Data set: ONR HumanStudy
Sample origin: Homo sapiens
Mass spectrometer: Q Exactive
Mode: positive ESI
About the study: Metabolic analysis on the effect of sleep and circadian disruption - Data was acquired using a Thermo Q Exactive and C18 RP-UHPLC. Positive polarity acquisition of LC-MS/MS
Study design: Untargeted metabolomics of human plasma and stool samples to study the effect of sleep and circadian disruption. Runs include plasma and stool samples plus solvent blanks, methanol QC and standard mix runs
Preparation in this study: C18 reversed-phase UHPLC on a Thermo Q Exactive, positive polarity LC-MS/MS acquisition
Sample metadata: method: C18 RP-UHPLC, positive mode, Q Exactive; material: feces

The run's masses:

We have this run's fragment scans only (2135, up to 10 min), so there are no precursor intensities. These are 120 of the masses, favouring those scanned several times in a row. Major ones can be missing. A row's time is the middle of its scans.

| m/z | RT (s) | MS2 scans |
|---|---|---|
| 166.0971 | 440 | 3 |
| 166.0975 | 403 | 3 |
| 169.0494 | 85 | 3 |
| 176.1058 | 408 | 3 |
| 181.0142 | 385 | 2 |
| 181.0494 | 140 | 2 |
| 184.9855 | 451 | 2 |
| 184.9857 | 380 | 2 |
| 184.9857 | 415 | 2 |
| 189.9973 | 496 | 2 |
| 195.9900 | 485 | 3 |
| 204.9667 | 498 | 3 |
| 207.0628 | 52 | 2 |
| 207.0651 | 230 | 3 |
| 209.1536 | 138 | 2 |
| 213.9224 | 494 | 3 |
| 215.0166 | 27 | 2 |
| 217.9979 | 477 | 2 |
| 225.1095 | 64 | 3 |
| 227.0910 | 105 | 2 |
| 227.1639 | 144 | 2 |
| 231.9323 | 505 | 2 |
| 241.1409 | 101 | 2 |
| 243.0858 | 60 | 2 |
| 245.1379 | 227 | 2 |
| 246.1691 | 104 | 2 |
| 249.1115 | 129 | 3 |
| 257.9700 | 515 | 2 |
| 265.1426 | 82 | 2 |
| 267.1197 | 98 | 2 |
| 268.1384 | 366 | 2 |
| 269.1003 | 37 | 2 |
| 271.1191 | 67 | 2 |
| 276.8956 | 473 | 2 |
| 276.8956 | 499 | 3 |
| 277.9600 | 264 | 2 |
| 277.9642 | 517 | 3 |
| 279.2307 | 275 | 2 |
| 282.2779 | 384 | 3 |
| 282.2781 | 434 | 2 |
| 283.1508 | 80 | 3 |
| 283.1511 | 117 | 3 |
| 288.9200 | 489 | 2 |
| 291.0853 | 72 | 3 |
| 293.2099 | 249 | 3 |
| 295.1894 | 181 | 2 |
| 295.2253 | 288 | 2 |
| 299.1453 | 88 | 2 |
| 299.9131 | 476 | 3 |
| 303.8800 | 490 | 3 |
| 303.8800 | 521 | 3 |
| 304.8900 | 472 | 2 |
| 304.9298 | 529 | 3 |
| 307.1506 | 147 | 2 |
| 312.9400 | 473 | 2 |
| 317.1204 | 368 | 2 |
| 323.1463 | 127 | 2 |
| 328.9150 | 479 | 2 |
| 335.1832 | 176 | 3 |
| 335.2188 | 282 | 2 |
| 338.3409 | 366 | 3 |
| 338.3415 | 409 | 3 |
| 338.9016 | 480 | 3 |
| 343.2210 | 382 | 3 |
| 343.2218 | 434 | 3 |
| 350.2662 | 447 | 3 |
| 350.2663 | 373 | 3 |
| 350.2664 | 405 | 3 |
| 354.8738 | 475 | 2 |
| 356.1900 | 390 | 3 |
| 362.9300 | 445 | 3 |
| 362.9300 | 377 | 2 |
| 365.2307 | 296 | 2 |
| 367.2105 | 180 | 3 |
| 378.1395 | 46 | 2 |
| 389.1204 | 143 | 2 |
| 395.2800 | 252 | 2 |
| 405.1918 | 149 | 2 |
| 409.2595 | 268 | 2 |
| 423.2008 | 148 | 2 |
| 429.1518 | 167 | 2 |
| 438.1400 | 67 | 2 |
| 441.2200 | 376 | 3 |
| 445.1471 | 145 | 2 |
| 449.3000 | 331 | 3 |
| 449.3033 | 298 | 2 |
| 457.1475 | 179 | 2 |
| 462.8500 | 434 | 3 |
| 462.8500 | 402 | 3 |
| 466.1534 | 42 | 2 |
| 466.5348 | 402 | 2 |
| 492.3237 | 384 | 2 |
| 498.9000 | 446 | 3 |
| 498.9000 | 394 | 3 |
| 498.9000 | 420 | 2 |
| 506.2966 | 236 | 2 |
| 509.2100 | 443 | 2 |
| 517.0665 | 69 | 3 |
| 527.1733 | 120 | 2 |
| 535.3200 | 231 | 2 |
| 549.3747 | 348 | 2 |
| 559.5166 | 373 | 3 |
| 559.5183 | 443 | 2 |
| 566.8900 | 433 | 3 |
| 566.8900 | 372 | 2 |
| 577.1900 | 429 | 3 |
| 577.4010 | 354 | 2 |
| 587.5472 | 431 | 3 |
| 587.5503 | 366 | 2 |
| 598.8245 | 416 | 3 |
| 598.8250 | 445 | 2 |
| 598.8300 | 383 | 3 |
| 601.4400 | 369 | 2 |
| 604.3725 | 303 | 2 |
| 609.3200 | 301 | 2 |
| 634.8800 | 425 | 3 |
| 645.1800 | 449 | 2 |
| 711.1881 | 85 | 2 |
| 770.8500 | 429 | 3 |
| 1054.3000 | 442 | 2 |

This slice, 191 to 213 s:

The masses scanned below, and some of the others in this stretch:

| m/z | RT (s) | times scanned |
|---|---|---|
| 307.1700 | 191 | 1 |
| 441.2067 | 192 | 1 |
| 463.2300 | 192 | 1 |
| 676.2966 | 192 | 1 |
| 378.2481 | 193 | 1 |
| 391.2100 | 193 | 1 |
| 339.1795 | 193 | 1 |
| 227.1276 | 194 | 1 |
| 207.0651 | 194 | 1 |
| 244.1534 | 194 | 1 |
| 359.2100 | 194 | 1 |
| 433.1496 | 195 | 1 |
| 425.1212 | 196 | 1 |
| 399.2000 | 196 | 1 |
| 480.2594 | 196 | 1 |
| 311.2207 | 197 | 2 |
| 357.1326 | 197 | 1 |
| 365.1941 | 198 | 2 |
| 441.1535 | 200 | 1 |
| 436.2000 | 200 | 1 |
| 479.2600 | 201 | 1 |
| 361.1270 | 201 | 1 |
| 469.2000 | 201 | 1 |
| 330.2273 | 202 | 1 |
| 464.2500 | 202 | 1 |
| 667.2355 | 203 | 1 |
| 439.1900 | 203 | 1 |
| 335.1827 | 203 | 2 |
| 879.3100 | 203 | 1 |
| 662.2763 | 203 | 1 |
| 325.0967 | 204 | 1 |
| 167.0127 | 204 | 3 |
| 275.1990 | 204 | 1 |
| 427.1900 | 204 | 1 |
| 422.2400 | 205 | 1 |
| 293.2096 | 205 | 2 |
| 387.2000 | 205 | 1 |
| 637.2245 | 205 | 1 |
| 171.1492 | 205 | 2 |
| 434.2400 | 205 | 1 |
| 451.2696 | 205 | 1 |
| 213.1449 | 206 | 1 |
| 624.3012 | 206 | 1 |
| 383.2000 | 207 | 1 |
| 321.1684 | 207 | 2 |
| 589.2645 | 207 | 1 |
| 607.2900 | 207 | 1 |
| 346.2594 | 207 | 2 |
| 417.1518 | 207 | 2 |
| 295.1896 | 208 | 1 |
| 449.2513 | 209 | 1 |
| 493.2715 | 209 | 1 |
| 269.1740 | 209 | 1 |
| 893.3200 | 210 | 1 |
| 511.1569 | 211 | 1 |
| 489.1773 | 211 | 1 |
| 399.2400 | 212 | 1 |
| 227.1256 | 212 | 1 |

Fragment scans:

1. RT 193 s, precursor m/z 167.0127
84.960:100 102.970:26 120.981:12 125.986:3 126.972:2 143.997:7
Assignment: Likely inorganic or metal-containing ion.

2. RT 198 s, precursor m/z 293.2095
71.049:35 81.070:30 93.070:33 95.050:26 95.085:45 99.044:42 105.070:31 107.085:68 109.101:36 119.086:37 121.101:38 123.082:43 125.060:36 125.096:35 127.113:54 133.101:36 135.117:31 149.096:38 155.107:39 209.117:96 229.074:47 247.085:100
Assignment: Ion formula C18H29O3+; adduct and structure open.
Peak assignments: m/z 71.049 C4H7O+; m/z 81.070 C6H9+; m/z 93.070 C7H9+; m/z 95.050 C6H7O+; m/z 95.085 C7H11+; m/z 99.044 C5H7O2+; m/z 105.070 C8H9+; m/z 107.085 C8H11+; m/z 109.101 C8H13+; m/z 119.086 C9H11+; m/z 121.101 C9H13+; m/z 125.060 C7H9O2+; m/z 125.096 C8H13O+; m/z 133.101 C10H13+; m/z 135.117 C10H15+; m/z 149.096 C10H13O+; m/z 155.107 C9H15O2+; m/z 209.117 C12H17O3+

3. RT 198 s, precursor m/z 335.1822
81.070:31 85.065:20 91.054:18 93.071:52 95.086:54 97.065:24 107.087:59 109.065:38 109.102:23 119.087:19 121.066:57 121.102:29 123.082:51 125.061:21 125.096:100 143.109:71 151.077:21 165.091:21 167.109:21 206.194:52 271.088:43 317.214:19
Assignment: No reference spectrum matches. No formula scored well. By mass alone: 125.061 C7H9O2+, 121.102 C9H13+, 119.087 C9H11+, 109.102 C8H13+, 107.087 C8H11+, 95.086 C7H11+, 93.071 C7H9+, 91.054 C7H7+, 81.070 C6H9+. Possible markers: 91.054 (benzyl or tropylium).

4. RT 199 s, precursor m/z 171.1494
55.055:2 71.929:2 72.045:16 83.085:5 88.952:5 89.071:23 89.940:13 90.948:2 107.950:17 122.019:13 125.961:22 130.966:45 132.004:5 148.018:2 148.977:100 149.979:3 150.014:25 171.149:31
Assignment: Ion formula probably C9H19N2O+. Much of the strong signal is not assigned to this ion.

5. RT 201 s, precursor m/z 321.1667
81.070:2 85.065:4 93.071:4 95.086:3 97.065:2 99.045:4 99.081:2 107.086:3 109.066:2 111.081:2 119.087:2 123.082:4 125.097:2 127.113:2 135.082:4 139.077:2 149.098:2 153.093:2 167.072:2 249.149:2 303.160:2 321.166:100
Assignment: Ion C16H26NaO5+, likely [M+Na]+ of C16H26O5; structure open. A better scan would help confirm this.
Peak assignments: m/z 81.070 C6H9+; m/z 85.065 C5H9O+; m/z 93.071 C7H9+; m/z 95.086 C7H11+; m/z 97.065 C6H9O+; m/z 99.045 C5H7O2+; m/z 99.081 C6H11O+; m/z 107.086 C8H11+; m/z 109.066 C7H9O+; m/z 111.081 C7H11O+; m/z 119.087 C9H11+; m/z 125.097 C8H13O+; m/z 139.077 C8H11O2+; m/z 249.149 C15H21O3+; m/z 321.166 precursor

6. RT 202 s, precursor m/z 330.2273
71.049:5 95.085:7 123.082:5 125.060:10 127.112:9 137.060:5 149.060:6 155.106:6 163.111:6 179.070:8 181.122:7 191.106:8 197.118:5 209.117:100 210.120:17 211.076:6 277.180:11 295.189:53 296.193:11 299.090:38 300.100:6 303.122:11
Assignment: Ion C17H32NO5+, likely [M+NH4]+ of C17H28O5; structure open. Much of the strong signal is not assigned to this ion.

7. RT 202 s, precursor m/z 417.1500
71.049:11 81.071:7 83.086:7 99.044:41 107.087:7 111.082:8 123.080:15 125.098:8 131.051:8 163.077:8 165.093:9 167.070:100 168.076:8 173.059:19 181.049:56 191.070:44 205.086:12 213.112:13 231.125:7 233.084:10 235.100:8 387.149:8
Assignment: Ion formula probably C22H25O8+. A better scan would help confirm this.
Peak assignments: m/z 71.049 C4H7O+; m/z 81.071 C6H9+; m/z 83.086 C6H11+; m/z 99.044 C5H7O2+; m/z 107.087 C8H11+; m/z 111.082 C7H11O+; m/z 123.080 C8H11O+; m/z 131.051 C9H7O+; m/z 167.070 C9H11O3+; m/z 173.059 C11H9O2+; m/z 181.049 C9H9O4+; m/z 191.070 C11H11O3+; m/z 205.086 C12H13O3+; m/z 213.112 C11H17O4+

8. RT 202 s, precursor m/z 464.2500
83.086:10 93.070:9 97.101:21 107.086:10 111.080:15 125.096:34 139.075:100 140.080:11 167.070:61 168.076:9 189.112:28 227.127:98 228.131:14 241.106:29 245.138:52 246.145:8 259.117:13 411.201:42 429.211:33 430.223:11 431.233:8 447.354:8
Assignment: Ion formula probably C21H38NO10+. Another ion of the same compound would help confirm this.
Peak assignments: m/z 83.086 C6H11+; m/z 93.070 C7H9+; m/z 97.101 C7H13+; m/z 107.086 C8H11+; m/z 111.080 C7H11O+; m/z 125.096 C8H13O+; m/z 139.075 C8H11O2+; m/z 167.070 C9H11O3+; m/z 189.112 C9H17O4+; m/z 227.127 C12H19O4+; m/z 241.106 C12H17O5+; m/z 245.138 C12H21O5+; m/z 259.117 C12H19O6+; m/z 411.201 C21H31O8+; m/z 429.211 C21H33O9+

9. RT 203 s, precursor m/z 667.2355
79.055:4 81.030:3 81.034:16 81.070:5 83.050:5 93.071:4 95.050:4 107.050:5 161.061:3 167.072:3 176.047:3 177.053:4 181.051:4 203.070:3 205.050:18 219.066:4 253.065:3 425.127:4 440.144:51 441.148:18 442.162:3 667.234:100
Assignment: Ion C33H40NaO13+, likely [M+Na]+ of C33H40O13; structure open. Class: Furanoid lignans.
Peak assignments: m/z 79.055 C6H7+; m/z 81.030 C3H6NaO+; m/z 81.034 C5H5O+; m/z 81.070 C6H9+; m/z 83.050 C5H7O+; m/z 93.071 C7H9+; m/z 95.050 C6H7O+; m/z 107.050 C7H7O+; m/z 161.061 C10H9O2+; m/z 181.051 C9H9O4+; m/z 203.070 C12H11O3+; m/z 205.050 C11H9O4+; m/z 219.066 C12H11O4+; m/z 667.234 precursor
Ranked candidates for C33H40O13 [M+Na]+: 38% COc1cc(C2OCC3C(c4cc(OC)c(OC(CO)C(O)c5ccc(OC)c(O)c5OC)c(OC)c4)OCC23)cc(OC)c1O; 17% COc1cc(C(O)C(CO)Oc2c(OC)cc(C3OCC4C(c5cc(OC)c(O)c(OC)c5)OCC34)cc2OC)cc(OC)c1O; 45% something else

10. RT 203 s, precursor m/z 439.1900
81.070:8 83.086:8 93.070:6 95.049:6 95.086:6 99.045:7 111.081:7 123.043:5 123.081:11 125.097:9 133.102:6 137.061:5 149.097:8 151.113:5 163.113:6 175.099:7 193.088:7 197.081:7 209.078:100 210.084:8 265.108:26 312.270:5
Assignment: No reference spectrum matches. No formula scored well. By mass alone: 149.097 C10H13O+, 133.102 C10H13+, 125.097 C8H13O+, 95.086 C7H11+, 93.070 C7H9+, 83.086 C6H11+, 81.070 C6H9+.

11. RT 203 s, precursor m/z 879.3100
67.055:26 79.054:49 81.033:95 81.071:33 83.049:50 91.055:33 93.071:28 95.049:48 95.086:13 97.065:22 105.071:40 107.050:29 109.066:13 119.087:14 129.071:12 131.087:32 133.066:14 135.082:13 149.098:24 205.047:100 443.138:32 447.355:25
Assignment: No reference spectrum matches. No formula scored well. By mass alone: 129.071 C10H9+, 119.087 C9H11+, 107.050 C7H7O+, 105.071 C8H9+, 95.086 C7H11+, 93.071 C7H9+, 91.055 C7H7+, 81.071 C6H9+, 79.054 C6H7+, 67.055 C5H7+. Possible markers: 91.055 (benzyl or tropylium).

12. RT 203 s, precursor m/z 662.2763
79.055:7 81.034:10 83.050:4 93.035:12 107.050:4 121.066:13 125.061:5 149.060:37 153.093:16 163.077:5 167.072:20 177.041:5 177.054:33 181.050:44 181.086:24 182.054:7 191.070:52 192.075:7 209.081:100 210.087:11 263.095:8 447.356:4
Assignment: Comes out with scan 9, and the two masses fit one molecule, C33H40O13, as [M+Na]+ there and [M+NH4]+ here. The ion is then C33H44NO13+.
Peak assignments: m/z 79.055 C6H7+; m/z 81.034 C5H5O+; m/z 83.050 C5H7O+; m/z 93.035 C6H5O+; m/z 107.050 C7H7O+; m/z 125.061 C7H9O2+; m/z 149.060 C9H9O2+; m/z 177.041 C6H9O6+; m/z 177.054 C10H9O3+; m/z 181.050 C9H9O4+; m/z 181.086 C10H13O3+; m/z 191.070 C11H11O3+; m/z 209.081 C11H13O4+

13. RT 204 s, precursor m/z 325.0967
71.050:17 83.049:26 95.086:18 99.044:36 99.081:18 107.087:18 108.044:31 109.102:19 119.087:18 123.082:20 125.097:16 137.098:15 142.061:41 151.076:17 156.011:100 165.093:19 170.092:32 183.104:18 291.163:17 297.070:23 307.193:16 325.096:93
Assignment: Ion C13H17N4O4S+, likely [M+H]+ of C13H16N4O4S; structure open. Class: Benzene and substituted derivatives. A better scan would help confirm this.
Peak assignments: m/z 71.050 C4H7O+; m/z 83.049 C5H7O+; m/z 95.086 C7H11+; m/z 99.044 C5H7O2+; m/z 99.081 C6H11O+; m/z 107.087 C8H11+; m/z 108.044 C6H6NO+; m/z 109.102 C8H13+; m/z 119.087 C9H11+; m/z 123.082 C8H11O+; m/z 125.097 C8H13O+; m/z 142.061 C5H8N3O2+; m/z 151.076 C9H11O2+; m/z 156.011 C6H6NO2S+; m/z 170.092 C7H12N3O2+; m/z 325.096 precursor
Ranked candidates for C13H16N4O4S [M+H]+: 8% CCOc1nc(NS(=O)(=O)c2ccc(N)cc2)cc(OC)n1 (in silico); 4% CCOc1cc(NS(=O)(=O)c2ccc(N)cc2)nc(OC)n1 (in silico); 88% something else

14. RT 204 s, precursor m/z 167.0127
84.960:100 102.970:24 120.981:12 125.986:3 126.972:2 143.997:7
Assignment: Likely inorganic or metal-containing ion.

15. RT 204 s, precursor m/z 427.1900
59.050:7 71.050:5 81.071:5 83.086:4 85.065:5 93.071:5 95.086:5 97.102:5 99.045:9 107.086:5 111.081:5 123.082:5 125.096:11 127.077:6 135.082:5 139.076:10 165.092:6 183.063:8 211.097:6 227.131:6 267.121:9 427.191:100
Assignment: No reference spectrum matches. No formula scored well. By mass alone: 127.077 C7H11O2+, 123.082 C8H11O+, 111.081 C7H11O+, 107.086 C8H11+, 99.045 C5H7O2+, 97.102 C7H13+, 95.086 C7H11+, 93.071 C7H9+, 83.086 C6H11+, 81.071 C6H9+, 59.050 C3H7O+.

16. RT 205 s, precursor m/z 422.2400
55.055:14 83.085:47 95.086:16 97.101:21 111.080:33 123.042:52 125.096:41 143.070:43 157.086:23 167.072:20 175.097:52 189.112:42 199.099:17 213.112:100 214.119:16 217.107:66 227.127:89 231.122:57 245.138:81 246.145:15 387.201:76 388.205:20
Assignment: Ion formula C19H36NO9+; adduct and structure open. Class: Glycerolipids.
Peak assignments: m/z 55.055 C4H7+; m/z 83.085 C6H11+; m/z 95.086 C7H11+; m/z 97.101 C7H13+; m/z 111.080 C7H11O+; m/z 125.096 C8H13O+; m/z 143.070 C7H11O3+; m/z 157.086 C8H13O3+; m/z 175.097 C8H15O4+; m/z 189.112 C9H17O4+; m/z 213.112 C11H17O4+; m/z 217.107 C10H17O5+; m/z 227.127 C12H19O4+; m/z 231.122 C11H19O5+; m/z 245.138 C12H21O5+; m/z 387.201 C19H31O8+

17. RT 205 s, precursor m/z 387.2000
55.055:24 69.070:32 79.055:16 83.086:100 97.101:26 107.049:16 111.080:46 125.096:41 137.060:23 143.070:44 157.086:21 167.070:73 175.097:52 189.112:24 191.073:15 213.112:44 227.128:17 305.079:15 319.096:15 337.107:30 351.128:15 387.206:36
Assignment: Ion formula probably C19H31O8+.
Peak assignments: m/z 55.055 C4H7+; m/z 69.070 C5H9+; m/z 79.055 C6H7+; m/z 83.086 C6H11+; m/z 97.101 C7H13+; m/z 107.049 C7H7O+; m/z 111.080 C7H11O+; m/z 125.096 C8H13O+; m/z 137.060 C8H9O2+; m/z 143.070 C7H11O3+; m/z 157.086 C8H13O3+; m/z 167.070 C9H11O3+; m/z 175.097 C8H15O4+; m/z 189.112 C9H17O4+; m/z 213.112 C11H17O4+; m/z 227.128 C12H19O4+; m/z 387.206 precursor

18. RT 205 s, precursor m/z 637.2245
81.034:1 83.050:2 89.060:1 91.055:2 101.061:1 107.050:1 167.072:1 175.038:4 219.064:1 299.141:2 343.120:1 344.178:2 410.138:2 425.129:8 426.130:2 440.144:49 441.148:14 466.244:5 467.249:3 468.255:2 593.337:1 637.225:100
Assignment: Ion formula probably C32H38NaO12+. Class: Furanoid lignans.
Peak assignments: m/z 175.038 C10H7O3+; m/z 637.225 precursor
Ranked candidates for C32H38O12 [M+Na]+: 14% buddlenol C, COc1cc(C(O)C(CO)Oc2c(OC)cc(C3OCC4C(c5cc(OC)c(O)c(OC)c5)OCC34)cc2OC)ccc1O; 10% COc1cc(C(O)C(CO)Oc2c(OC)cc(C3OC(c4cc(OC)c(O)c(OC)c4)C4COCC34)cc2OC)ccc1O; 7% COc1ccc(C(O)C(CO)Oc2c(OC)cc(C3OCC4C(c5cc(OC)c(O)c(OC)c5)OCC34)cc2OC)cc1O; 7% COc1cc(C(O)C(OC)Oc2c(OC)cc(C3OCC4C(c5cc(OC)c(O)c(OC)c5)OCC34)cc2OC)ccc1O; 6% COc1cc(C2OCC3C(c4cc(OC)c(OC(CO)C(O)c5cccc(O)c5OC)c(OC)c4)OCC23)cc(OC)c1O; 56% something else

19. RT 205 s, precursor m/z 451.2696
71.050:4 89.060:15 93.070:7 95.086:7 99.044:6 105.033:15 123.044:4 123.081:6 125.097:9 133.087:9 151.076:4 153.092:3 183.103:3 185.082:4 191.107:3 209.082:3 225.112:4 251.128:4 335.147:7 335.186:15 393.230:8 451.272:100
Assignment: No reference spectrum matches. Ranked ion formulas (unconfirmed): C25H39O7+ 0.48. By mass alone: 153.092 C9H13O2+, 125.097 C8H13O+, 95.086 C7H11+, 93.070 C7H9+, 89.060 C4H9O2+. Possible markers: 89.060 (polyethylene glycol unit).

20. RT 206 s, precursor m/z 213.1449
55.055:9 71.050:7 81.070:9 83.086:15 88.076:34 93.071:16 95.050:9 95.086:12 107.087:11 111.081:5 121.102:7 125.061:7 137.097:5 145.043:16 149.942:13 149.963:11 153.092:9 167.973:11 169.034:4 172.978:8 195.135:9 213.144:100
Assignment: Ion formula probably C10H22NaO3+. Another ion of the same compound would help confirm this.

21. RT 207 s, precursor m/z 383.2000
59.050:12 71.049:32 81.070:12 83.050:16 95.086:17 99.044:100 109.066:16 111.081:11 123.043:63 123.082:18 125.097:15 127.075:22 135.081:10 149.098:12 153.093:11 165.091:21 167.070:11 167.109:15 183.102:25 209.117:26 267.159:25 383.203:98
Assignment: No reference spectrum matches. No formula scored well. By mass alone: 125.097 C8H13O+, 123.082 C8H11O+, 111.081 C7H11O+, 109.066 C7H9O+, 95.086 C7H11+, 83.050 C5H7O+, 81.070 C6H9+, 59.050 C3H7O+.

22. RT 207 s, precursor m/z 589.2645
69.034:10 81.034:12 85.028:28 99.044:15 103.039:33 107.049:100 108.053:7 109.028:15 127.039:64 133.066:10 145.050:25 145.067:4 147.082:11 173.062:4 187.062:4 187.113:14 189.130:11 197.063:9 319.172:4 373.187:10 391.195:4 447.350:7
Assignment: Ion formula C31H41O11+; adduct and structure open.
Peak assignments: m/z 69.034 C4H5O+; m/z 81.034 C5H5O+; m/z 85.028 C4H5O2+; m/z 99.044 C5H7O2+; m/z 103.039 C4H7O3+; m/z 107.049 C7H7O+; m/z 109.028 C6H5O2+; m/z 127.039 C6H7O3+; m/z 145.050 C6H9O4+; m/z 187.113 C13H15O+; m/z 373.187 C18H29O8+; m/z 391.195 C18H31O9+

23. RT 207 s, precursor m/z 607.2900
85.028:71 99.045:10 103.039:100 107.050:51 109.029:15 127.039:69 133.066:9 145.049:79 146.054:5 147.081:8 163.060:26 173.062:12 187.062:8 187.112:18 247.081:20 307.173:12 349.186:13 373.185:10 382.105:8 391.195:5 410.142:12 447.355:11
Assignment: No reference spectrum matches. No formula scored well. By mass alone: 109.029 C6H5O2+, 107.050 C7H7O+, 103.039 C4H7O3+, 99.045 C5H7O2+, 85.028 C4H5O2+.

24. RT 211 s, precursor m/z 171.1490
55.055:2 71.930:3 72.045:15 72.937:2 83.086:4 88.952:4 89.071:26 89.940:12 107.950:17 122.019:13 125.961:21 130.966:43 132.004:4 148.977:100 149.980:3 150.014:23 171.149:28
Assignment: Ion formula probably C9H19N2O+. Much of the strong signal is not assigned to this ion.

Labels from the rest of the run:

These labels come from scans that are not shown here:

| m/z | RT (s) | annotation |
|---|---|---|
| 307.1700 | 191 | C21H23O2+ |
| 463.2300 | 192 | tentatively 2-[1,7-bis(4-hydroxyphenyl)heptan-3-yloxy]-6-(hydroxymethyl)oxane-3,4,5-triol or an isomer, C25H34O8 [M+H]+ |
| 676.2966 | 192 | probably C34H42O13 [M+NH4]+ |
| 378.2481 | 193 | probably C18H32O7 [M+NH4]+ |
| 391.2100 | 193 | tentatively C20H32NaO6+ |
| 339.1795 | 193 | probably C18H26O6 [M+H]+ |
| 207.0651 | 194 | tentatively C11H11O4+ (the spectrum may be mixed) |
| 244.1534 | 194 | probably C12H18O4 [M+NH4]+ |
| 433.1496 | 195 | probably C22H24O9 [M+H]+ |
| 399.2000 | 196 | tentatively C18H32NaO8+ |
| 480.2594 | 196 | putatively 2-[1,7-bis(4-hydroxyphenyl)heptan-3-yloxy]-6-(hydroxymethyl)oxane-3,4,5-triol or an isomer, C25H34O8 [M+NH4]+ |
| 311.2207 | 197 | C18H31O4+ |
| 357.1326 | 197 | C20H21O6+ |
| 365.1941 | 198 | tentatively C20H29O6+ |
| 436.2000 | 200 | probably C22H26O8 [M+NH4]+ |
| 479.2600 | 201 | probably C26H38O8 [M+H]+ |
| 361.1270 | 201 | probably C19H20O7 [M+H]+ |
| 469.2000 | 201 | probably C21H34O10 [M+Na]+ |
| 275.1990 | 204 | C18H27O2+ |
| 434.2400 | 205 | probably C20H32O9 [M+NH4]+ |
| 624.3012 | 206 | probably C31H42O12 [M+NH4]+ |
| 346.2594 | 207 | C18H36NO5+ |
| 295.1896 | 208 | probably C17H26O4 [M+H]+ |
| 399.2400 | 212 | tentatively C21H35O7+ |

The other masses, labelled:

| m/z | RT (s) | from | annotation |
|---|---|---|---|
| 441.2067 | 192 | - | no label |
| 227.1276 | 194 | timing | probably [M+H]+ of the molecule that gives 244.1534 (C12H18O4) |
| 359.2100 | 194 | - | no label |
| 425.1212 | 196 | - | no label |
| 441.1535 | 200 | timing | probably [M+Na]+ of the molecule that gives 436.2000 (C22H26O8) |
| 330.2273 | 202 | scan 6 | probably C17H28O5 [M+NH4]+ (the spectrum may be mixed) |
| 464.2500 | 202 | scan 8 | tentatively C21H38NO10+ |
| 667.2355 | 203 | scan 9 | probably C33H40O13 [M+Na]+ |
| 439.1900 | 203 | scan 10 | no label |
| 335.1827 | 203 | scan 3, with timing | probably [M+Na]+ of the molecule that gives 330.2273 (C17H28O5) |
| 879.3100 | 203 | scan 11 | no label |
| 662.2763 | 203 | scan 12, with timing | probably [M+NH4]+ of the molecule that gives 667.2355 (C33H40O13) |
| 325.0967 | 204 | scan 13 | probably C13H16N4O4S [M+H]+ |
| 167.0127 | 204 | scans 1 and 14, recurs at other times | probably an inorganic or metal-containing ion (perhaps background, or a peak's tail) |
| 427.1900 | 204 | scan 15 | no label |
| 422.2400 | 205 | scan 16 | C19H36NO9+ |
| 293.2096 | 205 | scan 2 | C18H29O3+ |
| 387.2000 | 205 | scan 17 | tentatively C19H31O8+ |
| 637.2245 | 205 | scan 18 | tentatively C32H38NaO12+ |
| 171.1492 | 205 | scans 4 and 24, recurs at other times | tentatively C9H19N2O+ (the spectrum may be mixed) (perhaps background, or a peak's tail) |
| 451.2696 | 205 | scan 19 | no label |
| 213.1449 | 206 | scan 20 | tentatively C10H22NaO3+ |
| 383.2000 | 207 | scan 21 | no label |
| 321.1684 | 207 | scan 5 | probably C16H26O5 [M+Na]+ |
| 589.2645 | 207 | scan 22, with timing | probably [M+H-H2O]+ of the molecule that gives 624.3012 (C31H42O12) |
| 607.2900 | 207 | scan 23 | no label |
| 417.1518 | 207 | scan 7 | tentatively C22H25O8+ |
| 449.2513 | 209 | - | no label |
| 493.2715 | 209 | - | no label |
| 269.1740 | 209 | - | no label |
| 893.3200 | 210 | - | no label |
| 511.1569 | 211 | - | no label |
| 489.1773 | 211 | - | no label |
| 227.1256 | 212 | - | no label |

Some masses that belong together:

- At 194 s, 2 masses probably come from one molecule, C12H18O4: 244.1534 [M+NH4]+ and 227.1276 [M+H]+.
- At 200 s, 2 masses probably come from one molecule, C22H26O8: 436.2000 [M+NH4]+ and 441.1535 [M+Na]+.
- At 202 s, 2 masses probably come from one molecule, C17H28O5: 330.2273 [M+NH4]+ and 335.1827 [M+Na]+.
- At 203 s, 2 masses probably come from one molecule, C33H40O13: 667.2355 [M+Na]+ and 662.2763 [M+NH4]+.
- At 206 s, 2 masses probably come from one molecule, C31H42O12: 624.3012 [M+NH4]+ and 589.2645 [M+H-H2O]+.